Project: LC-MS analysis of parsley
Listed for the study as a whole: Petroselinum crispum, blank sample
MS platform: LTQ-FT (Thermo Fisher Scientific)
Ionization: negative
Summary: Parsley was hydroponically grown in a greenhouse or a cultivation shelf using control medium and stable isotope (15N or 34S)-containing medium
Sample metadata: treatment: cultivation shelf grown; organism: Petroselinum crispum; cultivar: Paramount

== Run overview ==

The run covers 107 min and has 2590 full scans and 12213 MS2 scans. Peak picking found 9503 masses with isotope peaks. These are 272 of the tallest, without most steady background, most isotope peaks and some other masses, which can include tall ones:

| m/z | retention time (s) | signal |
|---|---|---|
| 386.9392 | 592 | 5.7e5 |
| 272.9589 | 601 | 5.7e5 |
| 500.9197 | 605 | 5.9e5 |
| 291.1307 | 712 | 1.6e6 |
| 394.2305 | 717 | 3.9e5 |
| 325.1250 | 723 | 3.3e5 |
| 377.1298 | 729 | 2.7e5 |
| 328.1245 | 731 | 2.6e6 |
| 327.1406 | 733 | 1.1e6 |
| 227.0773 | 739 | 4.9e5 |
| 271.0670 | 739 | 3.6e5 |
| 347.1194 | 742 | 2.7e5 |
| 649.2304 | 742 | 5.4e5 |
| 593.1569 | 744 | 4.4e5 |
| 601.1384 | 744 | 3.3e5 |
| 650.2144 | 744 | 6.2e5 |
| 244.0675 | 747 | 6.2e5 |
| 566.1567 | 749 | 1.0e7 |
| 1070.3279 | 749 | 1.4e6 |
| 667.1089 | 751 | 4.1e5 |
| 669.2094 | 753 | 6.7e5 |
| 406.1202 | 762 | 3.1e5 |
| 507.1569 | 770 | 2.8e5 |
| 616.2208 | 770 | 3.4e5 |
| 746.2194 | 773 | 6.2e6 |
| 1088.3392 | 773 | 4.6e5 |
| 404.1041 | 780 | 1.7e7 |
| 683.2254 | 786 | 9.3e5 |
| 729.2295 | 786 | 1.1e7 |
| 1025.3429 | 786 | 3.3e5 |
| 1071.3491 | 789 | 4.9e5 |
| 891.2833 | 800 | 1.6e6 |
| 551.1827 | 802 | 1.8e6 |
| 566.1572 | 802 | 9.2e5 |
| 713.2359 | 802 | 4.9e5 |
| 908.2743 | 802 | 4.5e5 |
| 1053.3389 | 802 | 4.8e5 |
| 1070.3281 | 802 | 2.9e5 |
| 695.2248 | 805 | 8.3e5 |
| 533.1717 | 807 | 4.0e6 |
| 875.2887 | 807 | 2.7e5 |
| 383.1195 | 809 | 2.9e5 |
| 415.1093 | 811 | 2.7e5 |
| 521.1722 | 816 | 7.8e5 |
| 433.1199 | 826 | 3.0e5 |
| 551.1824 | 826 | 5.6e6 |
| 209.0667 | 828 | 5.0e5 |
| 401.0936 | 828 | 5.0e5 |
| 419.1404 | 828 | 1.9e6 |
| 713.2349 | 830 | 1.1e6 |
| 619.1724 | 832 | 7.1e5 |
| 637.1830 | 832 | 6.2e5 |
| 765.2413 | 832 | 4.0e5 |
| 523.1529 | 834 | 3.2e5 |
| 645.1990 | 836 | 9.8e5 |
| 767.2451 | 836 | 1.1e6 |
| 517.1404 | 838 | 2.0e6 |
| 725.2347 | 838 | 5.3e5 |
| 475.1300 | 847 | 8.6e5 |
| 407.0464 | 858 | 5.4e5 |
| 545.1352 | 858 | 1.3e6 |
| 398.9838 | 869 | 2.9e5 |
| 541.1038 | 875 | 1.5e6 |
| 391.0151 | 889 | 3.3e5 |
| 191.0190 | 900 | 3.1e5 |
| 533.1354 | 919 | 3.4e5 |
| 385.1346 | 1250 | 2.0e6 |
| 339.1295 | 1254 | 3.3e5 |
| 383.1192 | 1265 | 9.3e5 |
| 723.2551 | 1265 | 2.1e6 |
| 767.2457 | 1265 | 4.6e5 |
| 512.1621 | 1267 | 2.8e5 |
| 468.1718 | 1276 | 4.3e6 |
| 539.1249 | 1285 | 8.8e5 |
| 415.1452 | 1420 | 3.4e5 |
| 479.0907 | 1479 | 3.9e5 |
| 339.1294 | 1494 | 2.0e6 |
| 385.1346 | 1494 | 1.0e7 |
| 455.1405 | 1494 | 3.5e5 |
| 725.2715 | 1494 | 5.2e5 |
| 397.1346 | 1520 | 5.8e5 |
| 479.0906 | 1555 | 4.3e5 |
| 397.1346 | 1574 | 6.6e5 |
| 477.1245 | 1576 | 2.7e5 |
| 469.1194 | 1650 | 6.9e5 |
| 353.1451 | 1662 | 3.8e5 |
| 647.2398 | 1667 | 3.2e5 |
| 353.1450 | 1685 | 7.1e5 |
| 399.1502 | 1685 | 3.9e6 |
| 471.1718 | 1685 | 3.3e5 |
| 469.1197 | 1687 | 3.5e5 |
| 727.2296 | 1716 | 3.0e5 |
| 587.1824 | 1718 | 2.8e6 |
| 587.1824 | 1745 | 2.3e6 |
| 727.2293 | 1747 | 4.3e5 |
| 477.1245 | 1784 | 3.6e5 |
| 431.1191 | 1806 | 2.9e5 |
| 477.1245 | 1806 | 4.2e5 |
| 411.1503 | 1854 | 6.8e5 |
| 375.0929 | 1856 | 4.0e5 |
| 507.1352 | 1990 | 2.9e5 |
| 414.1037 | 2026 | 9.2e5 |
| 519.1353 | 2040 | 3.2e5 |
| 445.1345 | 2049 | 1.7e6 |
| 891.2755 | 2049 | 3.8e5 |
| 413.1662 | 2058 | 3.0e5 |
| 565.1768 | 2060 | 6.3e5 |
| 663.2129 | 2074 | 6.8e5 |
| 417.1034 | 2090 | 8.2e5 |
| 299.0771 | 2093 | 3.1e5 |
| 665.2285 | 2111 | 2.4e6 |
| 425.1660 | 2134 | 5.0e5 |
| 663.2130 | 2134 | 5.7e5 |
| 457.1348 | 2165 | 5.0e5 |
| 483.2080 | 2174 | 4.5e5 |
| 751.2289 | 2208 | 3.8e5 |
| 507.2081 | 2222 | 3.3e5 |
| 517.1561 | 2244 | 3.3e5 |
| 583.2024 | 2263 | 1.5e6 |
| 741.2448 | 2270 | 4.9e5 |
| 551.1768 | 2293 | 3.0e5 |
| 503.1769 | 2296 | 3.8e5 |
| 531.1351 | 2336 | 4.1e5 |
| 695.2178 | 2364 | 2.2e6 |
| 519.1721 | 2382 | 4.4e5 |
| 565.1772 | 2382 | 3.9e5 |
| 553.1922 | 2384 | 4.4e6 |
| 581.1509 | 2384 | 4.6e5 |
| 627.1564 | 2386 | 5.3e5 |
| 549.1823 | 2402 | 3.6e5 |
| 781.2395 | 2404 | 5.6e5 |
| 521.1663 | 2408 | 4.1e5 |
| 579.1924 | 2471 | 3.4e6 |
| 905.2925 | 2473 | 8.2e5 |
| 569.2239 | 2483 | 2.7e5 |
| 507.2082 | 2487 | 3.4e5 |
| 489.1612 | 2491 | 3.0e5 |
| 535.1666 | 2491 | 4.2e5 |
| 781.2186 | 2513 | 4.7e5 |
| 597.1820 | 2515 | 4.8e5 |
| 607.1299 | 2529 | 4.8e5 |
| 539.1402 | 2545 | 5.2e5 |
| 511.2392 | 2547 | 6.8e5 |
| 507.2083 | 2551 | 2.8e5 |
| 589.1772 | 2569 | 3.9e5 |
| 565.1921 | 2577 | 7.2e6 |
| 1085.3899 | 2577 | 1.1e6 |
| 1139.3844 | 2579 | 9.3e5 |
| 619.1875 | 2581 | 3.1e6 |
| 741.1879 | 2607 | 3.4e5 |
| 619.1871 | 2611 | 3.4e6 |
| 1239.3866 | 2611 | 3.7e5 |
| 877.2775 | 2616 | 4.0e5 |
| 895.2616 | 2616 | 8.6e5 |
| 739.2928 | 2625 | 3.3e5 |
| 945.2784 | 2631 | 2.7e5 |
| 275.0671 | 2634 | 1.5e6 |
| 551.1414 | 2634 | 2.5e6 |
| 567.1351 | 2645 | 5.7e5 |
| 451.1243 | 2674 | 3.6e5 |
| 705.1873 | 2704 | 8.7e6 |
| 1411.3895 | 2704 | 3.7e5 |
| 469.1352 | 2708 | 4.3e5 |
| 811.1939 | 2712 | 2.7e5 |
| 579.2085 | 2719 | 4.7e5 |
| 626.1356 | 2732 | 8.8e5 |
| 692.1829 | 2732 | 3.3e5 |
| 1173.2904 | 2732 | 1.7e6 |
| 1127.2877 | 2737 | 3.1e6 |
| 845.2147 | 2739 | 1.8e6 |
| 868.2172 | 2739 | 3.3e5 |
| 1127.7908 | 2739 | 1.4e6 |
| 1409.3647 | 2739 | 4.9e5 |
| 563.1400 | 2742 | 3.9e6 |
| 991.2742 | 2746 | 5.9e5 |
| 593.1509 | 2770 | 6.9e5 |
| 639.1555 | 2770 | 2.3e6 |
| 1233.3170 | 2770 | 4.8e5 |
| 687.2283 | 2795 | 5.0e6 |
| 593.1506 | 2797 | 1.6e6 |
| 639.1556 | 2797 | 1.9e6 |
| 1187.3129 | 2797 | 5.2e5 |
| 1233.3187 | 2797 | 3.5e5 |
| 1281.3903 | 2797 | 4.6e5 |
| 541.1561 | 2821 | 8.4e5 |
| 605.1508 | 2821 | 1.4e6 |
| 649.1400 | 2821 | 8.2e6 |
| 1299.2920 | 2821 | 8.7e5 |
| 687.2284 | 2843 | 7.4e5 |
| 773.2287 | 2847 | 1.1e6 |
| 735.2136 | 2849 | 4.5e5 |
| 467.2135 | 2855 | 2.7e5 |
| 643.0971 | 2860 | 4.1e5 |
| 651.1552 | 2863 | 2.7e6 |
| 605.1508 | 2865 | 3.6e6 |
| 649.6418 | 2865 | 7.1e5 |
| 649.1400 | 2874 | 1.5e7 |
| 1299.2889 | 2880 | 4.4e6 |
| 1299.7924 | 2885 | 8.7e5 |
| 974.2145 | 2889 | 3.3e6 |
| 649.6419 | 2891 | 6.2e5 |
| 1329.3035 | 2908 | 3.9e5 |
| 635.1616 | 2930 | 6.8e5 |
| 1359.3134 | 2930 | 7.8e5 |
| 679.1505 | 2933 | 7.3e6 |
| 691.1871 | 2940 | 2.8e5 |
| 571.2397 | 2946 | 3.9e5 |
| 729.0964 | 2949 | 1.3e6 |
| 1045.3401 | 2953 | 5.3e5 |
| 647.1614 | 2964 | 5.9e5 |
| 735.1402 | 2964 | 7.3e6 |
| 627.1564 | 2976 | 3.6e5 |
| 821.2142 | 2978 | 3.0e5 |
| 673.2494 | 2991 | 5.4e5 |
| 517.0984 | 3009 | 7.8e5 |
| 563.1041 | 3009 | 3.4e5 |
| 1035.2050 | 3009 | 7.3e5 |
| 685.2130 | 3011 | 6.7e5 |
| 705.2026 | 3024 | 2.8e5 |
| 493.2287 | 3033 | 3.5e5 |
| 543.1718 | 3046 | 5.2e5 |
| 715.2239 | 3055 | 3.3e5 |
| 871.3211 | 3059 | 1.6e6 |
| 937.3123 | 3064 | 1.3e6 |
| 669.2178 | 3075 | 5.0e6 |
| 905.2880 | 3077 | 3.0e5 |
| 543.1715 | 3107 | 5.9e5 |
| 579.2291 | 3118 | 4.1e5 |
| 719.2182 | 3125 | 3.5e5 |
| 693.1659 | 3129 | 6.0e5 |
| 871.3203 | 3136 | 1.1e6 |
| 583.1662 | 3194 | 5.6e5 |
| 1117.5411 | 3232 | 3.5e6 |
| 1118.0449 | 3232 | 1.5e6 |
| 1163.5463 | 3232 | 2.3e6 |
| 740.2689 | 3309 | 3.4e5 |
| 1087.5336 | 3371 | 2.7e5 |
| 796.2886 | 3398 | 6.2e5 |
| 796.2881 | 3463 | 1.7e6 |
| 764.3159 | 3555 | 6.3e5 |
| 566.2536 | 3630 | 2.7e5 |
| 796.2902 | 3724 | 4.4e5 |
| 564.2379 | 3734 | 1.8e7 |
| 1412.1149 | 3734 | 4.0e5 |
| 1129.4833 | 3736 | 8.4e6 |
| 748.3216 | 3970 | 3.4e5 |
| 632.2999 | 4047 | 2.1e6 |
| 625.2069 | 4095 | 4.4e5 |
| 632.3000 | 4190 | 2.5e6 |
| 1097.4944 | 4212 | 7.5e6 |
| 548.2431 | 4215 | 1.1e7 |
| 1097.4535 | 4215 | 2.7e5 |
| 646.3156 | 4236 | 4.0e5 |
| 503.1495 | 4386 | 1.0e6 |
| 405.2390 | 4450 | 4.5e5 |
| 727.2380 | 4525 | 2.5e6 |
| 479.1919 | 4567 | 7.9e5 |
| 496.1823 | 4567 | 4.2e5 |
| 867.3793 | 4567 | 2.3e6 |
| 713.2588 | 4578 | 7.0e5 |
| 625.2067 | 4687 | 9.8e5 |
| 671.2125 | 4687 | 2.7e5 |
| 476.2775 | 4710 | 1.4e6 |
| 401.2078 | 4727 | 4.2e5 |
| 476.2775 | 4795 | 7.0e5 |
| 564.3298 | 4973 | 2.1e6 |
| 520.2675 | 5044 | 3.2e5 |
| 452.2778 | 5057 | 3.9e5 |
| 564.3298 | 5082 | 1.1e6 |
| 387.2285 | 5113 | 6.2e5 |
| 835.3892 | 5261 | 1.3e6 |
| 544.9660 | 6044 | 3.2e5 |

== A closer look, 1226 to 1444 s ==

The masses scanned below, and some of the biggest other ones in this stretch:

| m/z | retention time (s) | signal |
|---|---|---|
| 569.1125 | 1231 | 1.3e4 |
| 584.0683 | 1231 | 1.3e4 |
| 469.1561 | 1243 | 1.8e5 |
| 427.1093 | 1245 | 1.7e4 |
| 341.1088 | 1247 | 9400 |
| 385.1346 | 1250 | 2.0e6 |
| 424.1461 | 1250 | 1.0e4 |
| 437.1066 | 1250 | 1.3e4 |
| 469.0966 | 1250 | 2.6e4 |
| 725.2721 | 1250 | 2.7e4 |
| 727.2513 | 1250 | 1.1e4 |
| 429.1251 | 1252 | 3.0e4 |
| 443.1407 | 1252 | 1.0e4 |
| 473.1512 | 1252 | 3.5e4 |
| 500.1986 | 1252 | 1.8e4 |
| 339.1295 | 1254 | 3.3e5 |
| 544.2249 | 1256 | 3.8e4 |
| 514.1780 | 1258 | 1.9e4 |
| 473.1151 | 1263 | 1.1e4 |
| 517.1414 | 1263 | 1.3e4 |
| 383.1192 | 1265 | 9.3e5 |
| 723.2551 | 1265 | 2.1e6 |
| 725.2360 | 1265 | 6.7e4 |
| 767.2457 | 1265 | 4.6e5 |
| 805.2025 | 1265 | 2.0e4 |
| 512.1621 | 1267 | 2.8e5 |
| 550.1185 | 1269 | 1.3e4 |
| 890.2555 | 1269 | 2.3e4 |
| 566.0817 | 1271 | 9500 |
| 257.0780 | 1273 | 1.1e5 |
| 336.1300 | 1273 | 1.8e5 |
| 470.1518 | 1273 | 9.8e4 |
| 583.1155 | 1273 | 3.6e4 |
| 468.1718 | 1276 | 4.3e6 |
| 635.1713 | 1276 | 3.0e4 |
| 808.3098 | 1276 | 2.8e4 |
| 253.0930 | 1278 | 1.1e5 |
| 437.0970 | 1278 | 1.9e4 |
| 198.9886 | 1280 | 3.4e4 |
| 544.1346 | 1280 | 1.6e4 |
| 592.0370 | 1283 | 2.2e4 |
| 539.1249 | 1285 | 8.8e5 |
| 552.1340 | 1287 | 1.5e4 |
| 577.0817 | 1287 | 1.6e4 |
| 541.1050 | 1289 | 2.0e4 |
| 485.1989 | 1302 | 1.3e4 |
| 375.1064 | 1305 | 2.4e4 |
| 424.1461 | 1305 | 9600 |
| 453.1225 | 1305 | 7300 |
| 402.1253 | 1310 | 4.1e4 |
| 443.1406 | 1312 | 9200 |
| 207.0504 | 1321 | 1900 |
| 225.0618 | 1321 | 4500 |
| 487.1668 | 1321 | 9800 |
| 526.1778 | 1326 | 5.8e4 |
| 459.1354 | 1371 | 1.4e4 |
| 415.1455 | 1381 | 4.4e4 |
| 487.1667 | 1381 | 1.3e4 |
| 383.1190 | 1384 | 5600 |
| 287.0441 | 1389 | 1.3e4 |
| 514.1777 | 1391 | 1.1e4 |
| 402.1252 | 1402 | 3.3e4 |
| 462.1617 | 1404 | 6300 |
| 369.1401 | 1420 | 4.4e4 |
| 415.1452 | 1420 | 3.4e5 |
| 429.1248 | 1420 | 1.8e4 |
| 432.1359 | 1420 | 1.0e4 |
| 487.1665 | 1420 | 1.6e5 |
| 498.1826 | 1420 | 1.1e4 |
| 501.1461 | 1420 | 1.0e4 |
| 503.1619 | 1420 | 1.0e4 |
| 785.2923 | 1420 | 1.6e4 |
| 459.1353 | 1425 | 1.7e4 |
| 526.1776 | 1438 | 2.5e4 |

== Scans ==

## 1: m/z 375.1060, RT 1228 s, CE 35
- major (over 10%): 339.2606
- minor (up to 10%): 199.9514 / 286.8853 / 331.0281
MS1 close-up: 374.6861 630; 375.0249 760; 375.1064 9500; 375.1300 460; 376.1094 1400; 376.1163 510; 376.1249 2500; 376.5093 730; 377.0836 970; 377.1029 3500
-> Best ion formula, uncertain: C13H24ClO10-. Another ion of the same compound would help confirm this. Some main peaks are unassigned, so the spectrum may be mixed.

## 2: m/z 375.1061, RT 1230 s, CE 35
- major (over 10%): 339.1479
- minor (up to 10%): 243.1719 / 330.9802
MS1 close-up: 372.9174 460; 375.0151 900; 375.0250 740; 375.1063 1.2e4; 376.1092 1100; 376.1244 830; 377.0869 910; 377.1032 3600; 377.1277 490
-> Best ion formula, uncertain: C13H24ClO10-. Another ion of the same compound would help confirm this. Some main peaks are unassigned, so the spectrum may be mixed.

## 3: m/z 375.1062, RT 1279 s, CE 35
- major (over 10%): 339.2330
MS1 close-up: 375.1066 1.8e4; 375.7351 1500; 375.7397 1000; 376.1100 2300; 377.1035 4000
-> Best ion formula, uncertain: C13H24ClO10-. Another ion of the same compound would help confirm this. Some main peaks are unassigned, so the spectrum may be mixed.

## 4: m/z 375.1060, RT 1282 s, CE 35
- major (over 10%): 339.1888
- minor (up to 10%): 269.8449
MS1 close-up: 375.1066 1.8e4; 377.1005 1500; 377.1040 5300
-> Best ion formula, uncertain: C13H24ClO10-. Another ion of the same compound would help confirm this. Some main peaks are unassigned, so the spectrum may be mixed.

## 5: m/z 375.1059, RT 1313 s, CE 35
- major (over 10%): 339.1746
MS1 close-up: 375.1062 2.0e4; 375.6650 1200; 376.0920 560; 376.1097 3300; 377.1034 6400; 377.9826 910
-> Best ion formula, uncertain: C13H24ClO10-. Another ion of the same compound would help confirm this. Some main peaks are unassigned, so the spectrum may be mixed.

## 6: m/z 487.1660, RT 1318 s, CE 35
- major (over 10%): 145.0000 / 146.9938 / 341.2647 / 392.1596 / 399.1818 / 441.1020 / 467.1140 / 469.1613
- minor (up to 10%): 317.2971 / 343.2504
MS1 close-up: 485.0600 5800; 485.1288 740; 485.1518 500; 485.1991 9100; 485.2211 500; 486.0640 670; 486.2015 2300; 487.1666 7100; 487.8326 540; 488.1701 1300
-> Best ion formula, uncertain: C18H31O15-. This scan alone may not settle the call.

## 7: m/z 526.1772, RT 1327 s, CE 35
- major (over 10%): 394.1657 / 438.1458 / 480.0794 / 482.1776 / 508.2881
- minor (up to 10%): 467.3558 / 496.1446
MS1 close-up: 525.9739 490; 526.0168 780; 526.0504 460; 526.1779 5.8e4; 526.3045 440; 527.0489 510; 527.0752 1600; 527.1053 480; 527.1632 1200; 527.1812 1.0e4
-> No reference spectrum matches. Formula candidates: C31H26F2N3OS- 0.47.

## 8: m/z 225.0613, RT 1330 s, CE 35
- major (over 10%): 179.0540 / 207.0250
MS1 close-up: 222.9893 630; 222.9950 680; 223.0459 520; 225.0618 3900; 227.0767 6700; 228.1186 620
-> Best ion formula, uncertain: C7H13O8-.

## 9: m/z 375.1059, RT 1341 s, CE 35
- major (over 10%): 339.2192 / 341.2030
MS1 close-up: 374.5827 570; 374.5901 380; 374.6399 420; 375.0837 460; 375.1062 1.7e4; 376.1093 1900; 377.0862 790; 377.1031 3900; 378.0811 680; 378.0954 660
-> Best ion formula, uncertain: C13H24ClO10-. Another ion of the same compound would help confirm this. Some main peaks are unassigned, so the spectrum may be mixed.

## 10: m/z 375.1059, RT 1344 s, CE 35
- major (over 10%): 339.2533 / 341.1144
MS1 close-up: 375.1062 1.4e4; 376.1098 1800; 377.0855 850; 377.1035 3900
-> Best ion formula, uncertain: C13H24ClO10-. Another ion of the same compound would help confirm this. Some main peaks are unassigned, so the spectrum may be mixed.

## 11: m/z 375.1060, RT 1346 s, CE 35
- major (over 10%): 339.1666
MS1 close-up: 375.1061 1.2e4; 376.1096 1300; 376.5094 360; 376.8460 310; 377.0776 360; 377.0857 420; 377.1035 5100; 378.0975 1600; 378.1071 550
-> Best ion formula, uncertain: C13H24ClO10-. Another ion of the same compound would help confirm this. Some main peaks are unassigned, so the spectrum may be mixed.

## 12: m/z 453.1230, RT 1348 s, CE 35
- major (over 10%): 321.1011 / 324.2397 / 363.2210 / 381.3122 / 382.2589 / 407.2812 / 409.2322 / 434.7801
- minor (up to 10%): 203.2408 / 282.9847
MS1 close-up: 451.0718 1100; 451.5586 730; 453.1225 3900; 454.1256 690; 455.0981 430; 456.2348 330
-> This mass peaks at the same time as that of scan 1, and together they fit one molecule, C13H24O10, as [M+Cl]- there and [M+CF3COO]- here. That would make the ion C15H24F3O12-.

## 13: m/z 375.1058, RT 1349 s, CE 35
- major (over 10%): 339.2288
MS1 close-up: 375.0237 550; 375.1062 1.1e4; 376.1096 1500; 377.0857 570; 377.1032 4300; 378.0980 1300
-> Best ion formula, uncertain: C13H24ClO10-. Another ion of the same compound would help confirm this. Some main peaks are unassigned, so the spectrum may be mixed.

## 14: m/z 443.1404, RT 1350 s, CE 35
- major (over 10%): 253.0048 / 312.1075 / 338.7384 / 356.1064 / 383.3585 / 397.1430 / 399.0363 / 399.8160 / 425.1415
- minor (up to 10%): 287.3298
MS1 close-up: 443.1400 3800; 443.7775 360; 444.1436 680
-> Best ion formula, uncertain: C16H27O14-. Some main peaks are unassigned, so the spectrum may be mixed.

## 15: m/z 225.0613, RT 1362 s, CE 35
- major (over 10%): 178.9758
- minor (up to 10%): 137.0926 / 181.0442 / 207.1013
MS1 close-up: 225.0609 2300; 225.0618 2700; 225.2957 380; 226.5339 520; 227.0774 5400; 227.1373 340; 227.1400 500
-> Ion formula C7H13O8-; adduct and structure open. This scan alone may not settle the call. Some main peaks are unassigned, so the spectrum may be mixed.

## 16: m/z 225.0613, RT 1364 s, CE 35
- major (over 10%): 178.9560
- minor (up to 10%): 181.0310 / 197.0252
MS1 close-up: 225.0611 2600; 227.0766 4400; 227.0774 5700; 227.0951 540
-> Ion formula C7H13O8-; adduct and structure open. This scan alone may not settle the call. Some main peaks are unassigned, so the spectrum may be mixed.

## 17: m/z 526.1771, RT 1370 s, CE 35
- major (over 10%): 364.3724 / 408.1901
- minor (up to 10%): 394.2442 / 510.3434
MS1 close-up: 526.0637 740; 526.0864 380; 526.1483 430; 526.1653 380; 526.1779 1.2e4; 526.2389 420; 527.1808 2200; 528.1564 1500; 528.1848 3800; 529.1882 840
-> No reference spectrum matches. Formula candidates: C33H24N3O4- 0.09.

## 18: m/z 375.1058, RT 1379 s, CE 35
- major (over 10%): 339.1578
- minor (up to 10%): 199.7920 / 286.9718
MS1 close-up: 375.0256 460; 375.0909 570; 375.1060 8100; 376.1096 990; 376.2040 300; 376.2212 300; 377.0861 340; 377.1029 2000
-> Best ion formula, uncertain: C13H24ClO10-. Another ion of the same compound would help confirm this. Some main peaks are unassigned, so the spectrum may be mixed.

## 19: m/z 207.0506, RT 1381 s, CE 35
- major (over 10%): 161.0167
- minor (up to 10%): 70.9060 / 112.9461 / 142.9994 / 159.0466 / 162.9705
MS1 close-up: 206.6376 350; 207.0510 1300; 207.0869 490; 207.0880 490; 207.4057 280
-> Best ion formula, uncertain: C7H11O7-. Some main peaks are unassigned, so the spectrum may be mixed. The spectrum may be mixed.

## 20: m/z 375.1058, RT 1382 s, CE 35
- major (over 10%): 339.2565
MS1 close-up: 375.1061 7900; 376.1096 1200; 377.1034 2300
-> Best ion formula, uncertain: C13H24ClO10-. Another ion of the same compound would help confirm this. Some main peaks are unassigned, so the spectrum may be mixed.

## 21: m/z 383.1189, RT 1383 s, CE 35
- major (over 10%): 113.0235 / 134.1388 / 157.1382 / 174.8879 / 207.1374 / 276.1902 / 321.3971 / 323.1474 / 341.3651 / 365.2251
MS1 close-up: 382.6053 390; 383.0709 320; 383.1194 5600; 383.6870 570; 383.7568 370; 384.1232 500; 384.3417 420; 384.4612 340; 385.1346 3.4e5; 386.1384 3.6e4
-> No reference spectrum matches. No confident formula.

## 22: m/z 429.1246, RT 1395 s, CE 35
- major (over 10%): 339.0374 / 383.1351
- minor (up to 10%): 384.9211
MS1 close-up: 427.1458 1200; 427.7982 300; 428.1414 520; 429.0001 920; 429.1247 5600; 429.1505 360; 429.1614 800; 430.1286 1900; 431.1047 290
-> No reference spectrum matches. Formula candidates: C26H19F2N2S- 0.11.

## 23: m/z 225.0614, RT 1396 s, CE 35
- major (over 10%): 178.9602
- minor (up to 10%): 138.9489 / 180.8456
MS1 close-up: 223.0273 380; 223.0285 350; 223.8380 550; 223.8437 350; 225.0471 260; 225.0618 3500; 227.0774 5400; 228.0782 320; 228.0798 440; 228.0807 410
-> Ion formula C7H13O8-; adduct and structure open. This scan alone may not settle the call. Some main peaks are unassigned, so the spectrum may be mixed.

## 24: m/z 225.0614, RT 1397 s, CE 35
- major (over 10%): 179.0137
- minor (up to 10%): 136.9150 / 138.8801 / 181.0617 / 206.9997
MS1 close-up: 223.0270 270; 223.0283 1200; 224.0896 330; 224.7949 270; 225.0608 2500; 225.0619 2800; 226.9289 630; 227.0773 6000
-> Ion formula C7H13O8-; adduct and structure open. This scan alone may not settle the call. Some main peaks are unassigned, so the spectrum may be mixed.

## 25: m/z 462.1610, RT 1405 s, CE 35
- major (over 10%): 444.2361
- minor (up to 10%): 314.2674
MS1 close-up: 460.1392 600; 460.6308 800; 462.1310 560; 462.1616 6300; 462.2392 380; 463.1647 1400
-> Best ion formula, uncertain: C24H24N5O3S-. Some main peaks are unassigned, so the spectrum may be mixed.

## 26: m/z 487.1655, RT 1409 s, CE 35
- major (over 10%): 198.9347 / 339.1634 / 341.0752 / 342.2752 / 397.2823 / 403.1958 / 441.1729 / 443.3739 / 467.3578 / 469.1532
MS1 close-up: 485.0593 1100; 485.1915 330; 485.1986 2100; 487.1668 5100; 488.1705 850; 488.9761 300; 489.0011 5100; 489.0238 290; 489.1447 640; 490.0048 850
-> Best ion formula, uncertain: C18H31O15-. This scan alone may not settle the call. Some main peaks are unassigned, so the spectrum may be mixed.

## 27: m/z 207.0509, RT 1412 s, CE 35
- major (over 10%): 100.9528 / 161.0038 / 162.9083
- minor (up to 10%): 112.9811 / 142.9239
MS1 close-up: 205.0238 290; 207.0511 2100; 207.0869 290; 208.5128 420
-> Best ion formula, uncertain: C7H11O7-. Another ion of the same compound would help confirm this. Some main peaks are unassigned, so the spectrum may be mixed.

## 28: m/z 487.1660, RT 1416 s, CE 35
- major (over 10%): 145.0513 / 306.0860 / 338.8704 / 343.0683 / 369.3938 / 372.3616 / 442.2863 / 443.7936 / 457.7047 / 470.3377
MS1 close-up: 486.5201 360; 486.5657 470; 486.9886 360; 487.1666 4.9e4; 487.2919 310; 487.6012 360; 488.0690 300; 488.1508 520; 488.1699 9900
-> Best ion formula, uncertain: C18H31O15-. Some main peaks are unassigned, so the spectrum may be mixed.

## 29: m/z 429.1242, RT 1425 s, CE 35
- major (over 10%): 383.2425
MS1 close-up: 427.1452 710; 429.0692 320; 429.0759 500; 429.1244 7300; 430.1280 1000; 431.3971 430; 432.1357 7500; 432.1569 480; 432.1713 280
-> Best ion formula, uncertain: C15H25O14-. This scan alone may not settle the call. Some main peaks are unassigned, so the spectrum may be mixed.

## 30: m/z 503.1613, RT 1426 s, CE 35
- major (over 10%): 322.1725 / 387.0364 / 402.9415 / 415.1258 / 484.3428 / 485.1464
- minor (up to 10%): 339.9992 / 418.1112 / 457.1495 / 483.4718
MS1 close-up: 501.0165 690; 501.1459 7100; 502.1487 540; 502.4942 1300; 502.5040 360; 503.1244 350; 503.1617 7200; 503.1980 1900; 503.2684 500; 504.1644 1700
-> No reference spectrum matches. Formula candidates: C31H23N2O5- 0.25.

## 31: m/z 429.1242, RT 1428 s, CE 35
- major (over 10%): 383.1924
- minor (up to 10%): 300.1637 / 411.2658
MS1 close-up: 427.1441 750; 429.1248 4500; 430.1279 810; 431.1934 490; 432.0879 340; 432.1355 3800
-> Best ion formula, uncertain: C15H25O14-. This scan alone may not settle the call. Some main peaks are unassigned, so the spectrum may be mixed.

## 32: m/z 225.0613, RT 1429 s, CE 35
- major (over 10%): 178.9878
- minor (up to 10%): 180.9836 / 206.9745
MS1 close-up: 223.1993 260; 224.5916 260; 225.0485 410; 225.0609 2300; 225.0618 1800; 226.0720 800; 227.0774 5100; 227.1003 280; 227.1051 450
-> Best ion formula, uncertain: C7H13O8-. This scan alone may not settle the call. Some main peaks are unassigned, so the spectrum may be mixed. The spectrum may be mixed.

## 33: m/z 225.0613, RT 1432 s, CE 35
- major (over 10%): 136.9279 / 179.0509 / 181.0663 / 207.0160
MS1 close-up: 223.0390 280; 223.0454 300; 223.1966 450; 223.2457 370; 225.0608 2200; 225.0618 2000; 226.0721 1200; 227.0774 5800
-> Best ion formula, uncertain: C7H13O8-. Some main peaks are unassigned, so the spectrum may be mixed.

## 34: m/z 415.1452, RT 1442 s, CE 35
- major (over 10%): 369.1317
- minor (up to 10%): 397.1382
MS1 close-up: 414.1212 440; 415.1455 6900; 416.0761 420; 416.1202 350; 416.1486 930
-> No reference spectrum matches. Formula candidates: C16H23N4O9- 0.11.

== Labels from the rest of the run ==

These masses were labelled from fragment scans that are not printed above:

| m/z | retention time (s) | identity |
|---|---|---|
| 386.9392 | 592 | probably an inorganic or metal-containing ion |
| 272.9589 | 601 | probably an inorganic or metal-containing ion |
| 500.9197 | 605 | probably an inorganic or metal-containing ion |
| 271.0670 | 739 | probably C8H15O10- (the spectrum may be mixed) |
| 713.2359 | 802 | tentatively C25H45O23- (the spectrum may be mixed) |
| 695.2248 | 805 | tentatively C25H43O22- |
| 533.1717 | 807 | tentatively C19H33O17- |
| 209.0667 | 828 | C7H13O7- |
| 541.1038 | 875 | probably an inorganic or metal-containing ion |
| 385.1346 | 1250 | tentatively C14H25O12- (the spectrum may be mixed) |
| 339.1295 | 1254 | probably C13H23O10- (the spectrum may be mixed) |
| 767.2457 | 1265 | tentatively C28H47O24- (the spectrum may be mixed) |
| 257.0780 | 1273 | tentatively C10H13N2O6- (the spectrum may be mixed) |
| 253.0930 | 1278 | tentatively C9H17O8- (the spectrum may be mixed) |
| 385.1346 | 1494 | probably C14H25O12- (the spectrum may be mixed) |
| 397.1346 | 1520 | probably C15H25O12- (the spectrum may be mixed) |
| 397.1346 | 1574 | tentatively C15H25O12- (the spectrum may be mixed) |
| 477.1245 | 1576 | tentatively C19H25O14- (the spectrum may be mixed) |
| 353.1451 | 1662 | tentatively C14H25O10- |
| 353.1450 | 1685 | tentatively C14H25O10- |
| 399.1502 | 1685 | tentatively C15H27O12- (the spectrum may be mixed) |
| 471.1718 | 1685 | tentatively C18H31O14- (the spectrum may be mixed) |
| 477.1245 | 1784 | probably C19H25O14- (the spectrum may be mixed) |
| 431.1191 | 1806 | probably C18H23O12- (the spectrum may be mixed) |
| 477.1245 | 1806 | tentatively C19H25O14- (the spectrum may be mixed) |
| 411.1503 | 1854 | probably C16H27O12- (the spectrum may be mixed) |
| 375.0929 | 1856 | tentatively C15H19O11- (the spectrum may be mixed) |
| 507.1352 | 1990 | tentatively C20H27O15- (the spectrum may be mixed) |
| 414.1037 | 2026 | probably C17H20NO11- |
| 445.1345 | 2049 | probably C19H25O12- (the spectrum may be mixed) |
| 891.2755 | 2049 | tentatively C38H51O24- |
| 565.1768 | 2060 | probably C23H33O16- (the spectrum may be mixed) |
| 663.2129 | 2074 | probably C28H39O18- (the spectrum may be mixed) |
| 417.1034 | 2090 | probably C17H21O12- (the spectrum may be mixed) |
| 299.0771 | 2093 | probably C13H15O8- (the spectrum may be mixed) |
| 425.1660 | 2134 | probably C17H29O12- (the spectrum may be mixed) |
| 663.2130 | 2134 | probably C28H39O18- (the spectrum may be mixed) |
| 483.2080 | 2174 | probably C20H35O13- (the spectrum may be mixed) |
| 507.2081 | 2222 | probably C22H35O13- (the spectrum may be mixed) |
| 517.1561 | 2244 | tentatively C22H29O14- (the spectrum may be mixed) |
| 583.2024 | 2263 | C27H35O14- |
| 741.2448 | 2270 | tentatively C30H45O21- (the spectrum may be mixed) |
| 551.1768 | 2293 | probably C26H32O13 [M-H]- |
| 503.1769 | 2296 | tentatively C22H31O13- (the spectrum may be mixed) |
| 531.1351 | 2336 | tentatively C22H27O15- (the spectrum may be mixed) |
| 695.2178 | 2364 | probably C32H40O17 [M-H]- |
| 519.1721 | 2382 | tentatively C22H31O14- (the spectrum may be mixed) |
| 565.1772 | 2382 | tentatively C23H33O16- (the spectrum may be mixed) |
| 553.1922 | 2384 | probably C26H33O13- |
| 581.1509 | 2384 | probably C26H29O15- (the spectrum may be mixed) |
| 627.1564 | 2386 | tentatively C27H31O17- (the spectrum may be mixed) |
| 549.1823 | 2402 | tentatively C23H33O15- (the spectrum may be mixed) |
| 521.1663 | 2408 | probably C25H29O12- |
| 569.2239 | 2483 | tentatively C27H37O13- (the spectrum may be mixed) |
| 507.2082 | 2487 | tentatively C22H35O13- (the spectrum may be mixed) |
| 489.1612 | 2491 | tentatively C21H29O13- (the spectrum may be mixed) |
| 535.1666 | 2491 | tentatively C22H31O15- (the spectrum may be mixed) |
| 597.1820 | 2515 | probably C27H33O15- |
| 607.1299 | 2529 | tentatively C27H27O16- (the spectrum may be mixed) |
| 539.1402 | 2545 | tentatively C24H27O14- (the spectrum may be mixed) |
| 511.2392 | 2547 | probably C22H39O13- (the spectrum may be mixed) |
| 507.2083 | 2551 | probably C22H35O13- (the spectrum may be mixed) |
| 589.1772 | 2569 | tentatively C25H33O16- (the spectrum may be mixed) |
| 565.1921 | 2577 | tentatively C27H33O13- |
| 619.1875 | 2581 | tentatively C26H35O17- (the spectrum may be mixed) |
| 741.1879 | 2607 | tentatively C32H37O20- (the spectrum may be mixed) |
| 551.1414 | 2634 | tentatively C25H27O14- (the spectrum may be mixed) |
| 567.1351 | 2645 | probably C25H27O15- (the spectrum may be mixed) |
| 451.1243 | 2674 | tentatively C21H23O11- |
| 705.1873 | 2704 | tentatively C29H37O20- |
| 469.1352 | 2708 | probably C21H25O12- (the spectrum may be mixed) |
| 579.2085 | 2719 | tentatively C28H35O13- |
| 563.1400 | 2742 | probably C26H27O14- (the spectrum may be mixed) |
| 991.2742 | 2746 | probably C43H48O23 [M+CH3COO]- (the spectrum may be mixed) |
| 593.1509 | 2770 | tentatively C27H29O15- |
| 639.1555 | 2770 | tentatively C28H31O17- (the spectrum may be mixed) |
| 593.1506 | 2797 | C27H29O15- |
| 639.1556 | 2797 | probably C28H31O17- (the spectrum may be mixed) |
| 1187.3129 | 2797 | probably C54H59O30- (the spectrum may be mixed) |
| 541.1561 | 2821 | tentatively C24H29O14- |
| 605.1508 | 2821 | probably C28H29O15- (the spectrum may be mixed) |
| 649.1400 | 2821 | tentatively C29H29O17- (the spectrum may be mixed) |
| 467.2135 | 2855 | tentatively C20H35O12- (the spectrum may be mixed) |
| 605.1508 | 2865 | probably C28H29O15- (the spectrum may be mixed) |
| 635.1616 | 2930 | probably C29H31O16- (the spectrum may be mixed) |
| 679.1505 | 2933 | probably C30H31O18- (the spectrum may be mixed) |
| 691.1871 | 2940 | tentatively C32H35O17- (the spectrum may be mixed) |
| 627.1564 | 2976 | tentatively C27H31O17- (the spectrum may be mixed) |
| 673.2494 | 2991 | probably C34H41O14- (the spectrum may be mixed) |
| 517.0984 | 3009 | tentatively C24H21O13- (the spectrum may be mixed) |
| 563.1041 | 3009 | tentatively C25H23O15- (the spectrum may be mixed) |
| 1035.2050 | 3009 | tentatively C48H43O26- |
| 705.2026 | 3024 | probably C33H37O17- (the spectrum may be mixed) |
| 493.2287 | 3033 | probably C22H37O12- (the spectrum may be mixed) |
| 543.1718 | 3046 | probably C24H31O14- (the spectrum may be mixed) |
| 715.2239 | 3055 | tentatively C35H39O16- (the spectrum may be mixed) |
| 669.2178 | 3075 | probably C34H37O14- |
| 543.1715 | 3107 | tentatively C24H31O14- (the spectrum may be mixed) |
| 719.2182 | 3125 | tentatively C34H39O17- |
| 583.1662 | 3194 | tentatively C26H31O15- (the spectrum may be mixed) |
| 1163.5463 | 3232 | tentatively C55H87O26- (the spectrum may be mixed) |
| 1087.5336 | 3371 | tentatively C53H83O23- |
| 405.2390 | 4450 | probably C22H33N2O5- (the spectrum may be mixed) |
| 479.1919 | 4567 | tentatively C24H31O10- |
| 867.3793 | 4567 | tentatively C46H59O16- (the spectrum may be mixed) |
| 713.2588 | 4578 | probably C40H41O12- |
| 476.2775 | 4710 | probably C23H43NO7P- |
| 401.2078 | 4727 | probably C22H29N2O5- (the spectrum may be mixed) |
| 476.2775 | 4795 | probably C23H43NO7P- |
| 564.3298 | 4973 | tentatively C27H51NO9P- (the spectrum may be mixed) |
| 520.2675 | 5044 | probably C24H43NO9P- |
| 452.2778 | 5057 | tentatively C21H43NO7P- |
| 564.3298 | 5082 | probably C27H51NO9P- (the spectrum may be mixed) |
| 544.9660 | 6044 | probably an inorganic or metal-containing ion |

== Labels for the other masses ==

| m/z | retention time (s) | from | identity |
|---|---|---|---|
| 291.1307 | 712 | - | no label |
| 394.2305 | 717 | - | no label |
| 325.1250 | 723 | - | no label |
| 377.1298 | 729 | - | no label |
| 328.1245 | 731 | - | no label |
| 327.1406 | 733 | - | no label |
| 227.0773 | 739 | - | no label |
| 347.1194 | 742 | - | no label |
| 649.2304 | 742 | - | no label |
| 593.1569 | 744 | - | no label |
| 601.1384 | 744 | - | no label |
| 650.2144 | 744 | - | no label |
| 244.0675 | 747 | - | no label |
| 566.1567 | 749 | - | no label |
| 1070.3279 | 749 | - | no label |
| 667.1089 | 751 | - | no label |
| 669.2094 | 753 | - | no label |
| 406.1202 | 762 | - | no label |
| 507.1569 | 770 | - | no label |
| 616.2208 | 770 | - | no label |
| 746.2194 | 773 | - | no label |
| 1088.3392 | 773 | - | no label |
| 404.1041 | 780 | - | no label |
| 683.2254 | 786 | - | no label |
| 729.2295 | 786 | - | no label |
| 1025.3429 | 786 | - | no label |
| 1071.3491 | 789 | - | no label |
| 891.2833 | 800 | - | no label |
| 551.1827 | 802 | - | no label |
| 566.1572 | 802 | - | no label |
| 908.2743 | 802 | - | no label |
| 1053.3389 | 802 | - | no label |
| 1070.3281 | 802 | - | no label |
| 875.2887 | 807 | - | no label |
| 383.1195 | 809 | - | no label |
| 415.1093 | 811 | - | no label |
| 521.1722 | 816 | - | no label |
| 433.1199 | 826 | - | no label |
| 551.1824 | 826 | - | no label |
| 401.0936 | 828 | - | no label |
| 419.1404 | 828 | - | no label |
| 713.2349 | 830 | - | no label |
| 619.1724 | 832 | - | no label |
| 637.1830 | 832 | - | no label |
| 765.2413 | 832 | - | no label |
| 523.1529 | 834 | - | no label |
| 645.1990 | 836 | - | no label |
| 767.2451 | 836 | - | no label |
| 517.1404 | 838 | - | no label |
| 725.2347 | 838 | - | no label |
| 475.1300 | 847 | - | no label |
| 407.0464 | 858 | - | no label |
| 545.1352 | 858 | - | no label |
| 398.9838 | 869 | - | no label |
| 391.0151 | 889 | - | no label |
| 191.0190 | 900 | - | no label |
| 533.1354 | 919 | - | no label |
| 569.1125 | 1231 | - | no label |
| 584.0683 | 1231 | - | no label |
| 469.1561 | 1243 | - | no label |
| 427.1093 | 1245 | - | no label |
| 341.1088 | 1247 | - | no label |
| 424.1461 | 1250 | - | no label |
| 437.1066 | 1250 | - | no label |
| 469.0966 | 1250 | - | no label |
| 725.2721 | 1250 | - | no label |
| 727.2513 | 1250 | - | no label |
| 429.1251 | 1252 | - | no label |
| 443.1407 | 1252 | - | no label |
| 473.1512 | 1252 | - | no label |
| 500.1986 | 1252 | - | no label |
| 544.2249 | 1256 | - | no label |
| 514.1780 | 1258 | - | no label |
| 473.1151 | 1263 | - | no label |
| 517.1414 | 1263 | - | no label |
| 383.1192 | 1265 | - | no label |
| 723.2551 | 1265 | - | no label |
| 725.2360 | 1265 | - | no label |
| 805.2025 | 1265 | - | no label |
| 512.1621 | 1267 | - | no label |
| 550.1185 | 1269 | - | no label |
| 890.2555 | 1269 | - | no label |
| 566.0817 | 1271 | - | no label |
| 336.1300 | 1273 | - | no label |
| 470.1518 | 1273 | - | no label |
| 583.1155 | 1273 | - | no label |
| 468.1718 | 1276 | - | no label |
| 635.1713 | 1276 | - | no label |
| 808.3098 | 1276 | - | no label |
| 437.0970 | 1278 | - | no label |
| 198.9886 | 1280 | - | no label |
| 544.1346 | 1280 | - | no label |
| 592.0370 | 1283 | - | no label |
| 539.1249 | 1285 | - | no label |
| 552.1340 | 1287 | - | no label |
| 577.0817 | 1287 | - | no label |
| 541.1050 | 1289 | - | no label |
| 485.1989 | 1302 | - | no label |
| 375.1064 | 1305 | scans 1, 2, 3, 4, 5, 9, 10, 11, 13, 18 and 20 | tentatively C13H24ClO10- (the spectrum may be mixed), which with 402.1253 and 453.1225 fits [M+Cl]- of C13H24O10 |
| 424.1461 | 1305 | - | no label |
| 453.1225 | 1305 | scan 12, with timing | probably [M+CF3COO]- of the molecule that gives 375.1064 (tentatively C13H24O10) |
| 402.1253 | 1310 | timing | probably [M+NO3]- of the molecule that gives 375.1064 (tentatively C13H24O10) |
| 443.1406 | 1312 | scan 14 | tentatively C16H27O14- (the spectrum may be mixed) |
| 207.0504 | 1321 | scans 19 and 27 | tentatively C7H11O7- (the spectrum may be mixed) |
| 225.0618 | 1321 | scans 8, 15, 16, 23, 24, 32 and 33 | tentatively C7H13O8- |
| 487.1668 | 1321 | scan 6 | tentatively C18H31O15- |
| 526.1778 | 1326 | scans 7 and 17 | no label |
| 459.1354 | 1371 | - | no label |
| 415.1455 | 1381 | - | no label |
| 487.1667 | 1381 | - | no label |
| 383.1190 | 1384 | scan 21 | no label |
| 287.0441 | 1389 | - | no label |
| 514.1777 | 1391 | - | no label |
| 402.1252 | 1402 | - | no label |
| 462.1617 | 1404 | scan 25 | tentatively C24H24N5O3S- (the spectrum may be mixed) |
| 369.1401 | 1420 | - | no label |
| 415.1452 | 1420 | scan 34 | no label |
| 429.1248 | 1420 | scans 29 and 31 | tentatively C15H25O14- (the spectrum may be mixed) |
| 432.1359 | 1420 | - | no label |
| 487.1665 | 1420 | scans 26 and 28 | tentatively C18H31O15- (the spectrum may be mixed) |
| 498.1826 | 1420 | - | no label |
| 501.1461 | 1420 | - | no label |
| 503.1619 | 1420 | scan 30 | no label |
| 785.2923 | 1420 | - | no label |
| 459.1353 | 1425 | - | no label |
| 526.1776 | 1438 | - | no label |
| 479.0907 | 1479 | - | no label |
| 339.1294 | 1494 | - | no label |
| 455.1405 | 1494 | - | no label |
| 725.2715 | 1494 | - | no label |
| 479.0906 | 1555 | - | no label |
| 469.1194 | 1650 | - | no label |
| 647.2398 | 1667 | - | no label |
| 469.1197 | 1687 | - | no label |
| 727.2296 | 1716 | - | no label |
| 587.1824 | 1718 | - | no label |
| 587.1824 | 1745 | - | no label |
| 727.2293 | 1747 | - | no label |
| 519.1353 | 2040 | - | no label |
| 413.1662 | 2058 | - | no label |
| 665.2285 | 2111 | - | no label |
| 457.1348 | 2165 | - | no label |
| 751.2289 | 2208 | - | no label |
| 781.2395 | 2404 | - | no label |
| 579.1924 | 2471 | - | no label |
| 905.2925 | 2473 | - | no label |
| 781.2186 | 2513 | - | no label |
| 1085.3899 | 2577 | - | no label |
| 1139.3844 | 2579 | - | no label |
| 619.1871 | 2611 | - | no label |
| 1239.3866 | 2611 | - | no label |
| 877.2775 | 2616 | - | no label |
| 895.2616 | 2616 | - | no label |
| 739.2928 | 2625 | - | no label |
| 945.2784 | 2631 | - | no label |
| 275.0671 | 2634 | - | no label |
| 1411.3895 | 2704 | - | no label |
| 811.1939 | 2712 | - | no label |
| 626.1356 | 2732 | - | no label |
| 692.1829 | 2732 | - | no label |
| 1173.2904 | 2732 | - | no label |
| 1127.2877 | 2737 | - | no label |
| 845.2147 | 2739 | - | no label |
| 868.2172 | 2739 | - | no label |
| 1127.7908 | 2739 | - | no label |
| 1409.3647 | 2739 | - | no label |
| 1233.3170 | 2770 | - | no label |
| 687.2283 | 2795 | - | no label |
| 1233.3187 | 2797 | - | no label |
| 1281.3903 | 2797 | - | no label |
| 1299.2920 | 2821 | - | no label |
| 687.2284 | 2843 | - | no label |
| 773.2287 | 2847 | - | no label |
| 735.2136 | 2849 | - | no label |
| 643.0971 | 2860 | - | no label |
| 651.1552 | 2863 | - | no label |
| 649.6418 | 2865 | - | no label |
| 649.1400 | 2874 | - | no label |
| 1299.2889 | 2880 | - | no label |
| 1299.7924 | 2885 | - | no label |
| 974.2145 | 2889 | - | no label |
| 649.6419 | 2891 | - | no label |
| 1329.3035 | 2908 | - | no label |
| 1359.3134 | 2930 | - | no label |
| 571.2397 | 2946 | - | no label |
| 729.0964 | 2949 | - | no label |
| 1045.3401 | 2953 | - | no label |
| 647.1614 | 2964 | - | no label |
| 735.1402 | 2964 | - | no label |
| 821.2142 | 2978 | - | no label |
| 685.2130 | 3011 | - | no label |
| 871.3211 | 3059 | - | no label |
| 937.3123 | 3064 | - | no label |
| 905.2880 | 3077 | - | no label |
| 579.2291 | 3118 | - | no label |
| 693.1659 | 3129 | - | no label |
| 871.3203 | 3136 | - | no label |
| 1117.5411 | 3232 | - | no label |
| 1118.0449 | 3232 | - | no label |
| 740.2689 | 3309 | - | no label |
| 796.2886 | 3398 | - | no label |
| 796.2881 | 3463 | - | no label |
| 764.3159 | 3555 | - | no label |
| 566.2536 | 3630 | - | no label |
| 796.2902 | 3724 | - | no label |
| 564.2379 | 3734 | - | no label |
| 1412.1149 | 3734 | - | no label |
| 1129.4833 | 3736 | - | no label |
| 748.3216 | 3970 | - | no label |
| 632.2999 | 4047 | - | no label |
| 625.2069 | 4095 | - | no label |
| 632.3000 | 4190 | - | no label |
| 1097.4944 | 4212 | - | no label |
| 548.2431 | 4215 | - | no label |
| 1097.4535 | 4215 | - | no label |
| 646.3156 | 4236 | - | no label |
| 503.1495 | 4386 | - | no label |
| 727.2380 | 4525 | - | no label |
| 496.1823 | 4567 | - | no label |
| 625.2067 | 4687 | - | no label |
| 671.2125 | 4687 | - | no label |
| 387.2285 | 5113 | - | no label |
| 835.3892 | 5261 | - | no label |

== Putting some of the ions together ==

- At 1305 s, 3 masses probably come from one molecule, C13H24O10: 375.1064 [M+Cl]-, 402.1253 [M+NO3]- and 453.1225 [M+CF3COO]-.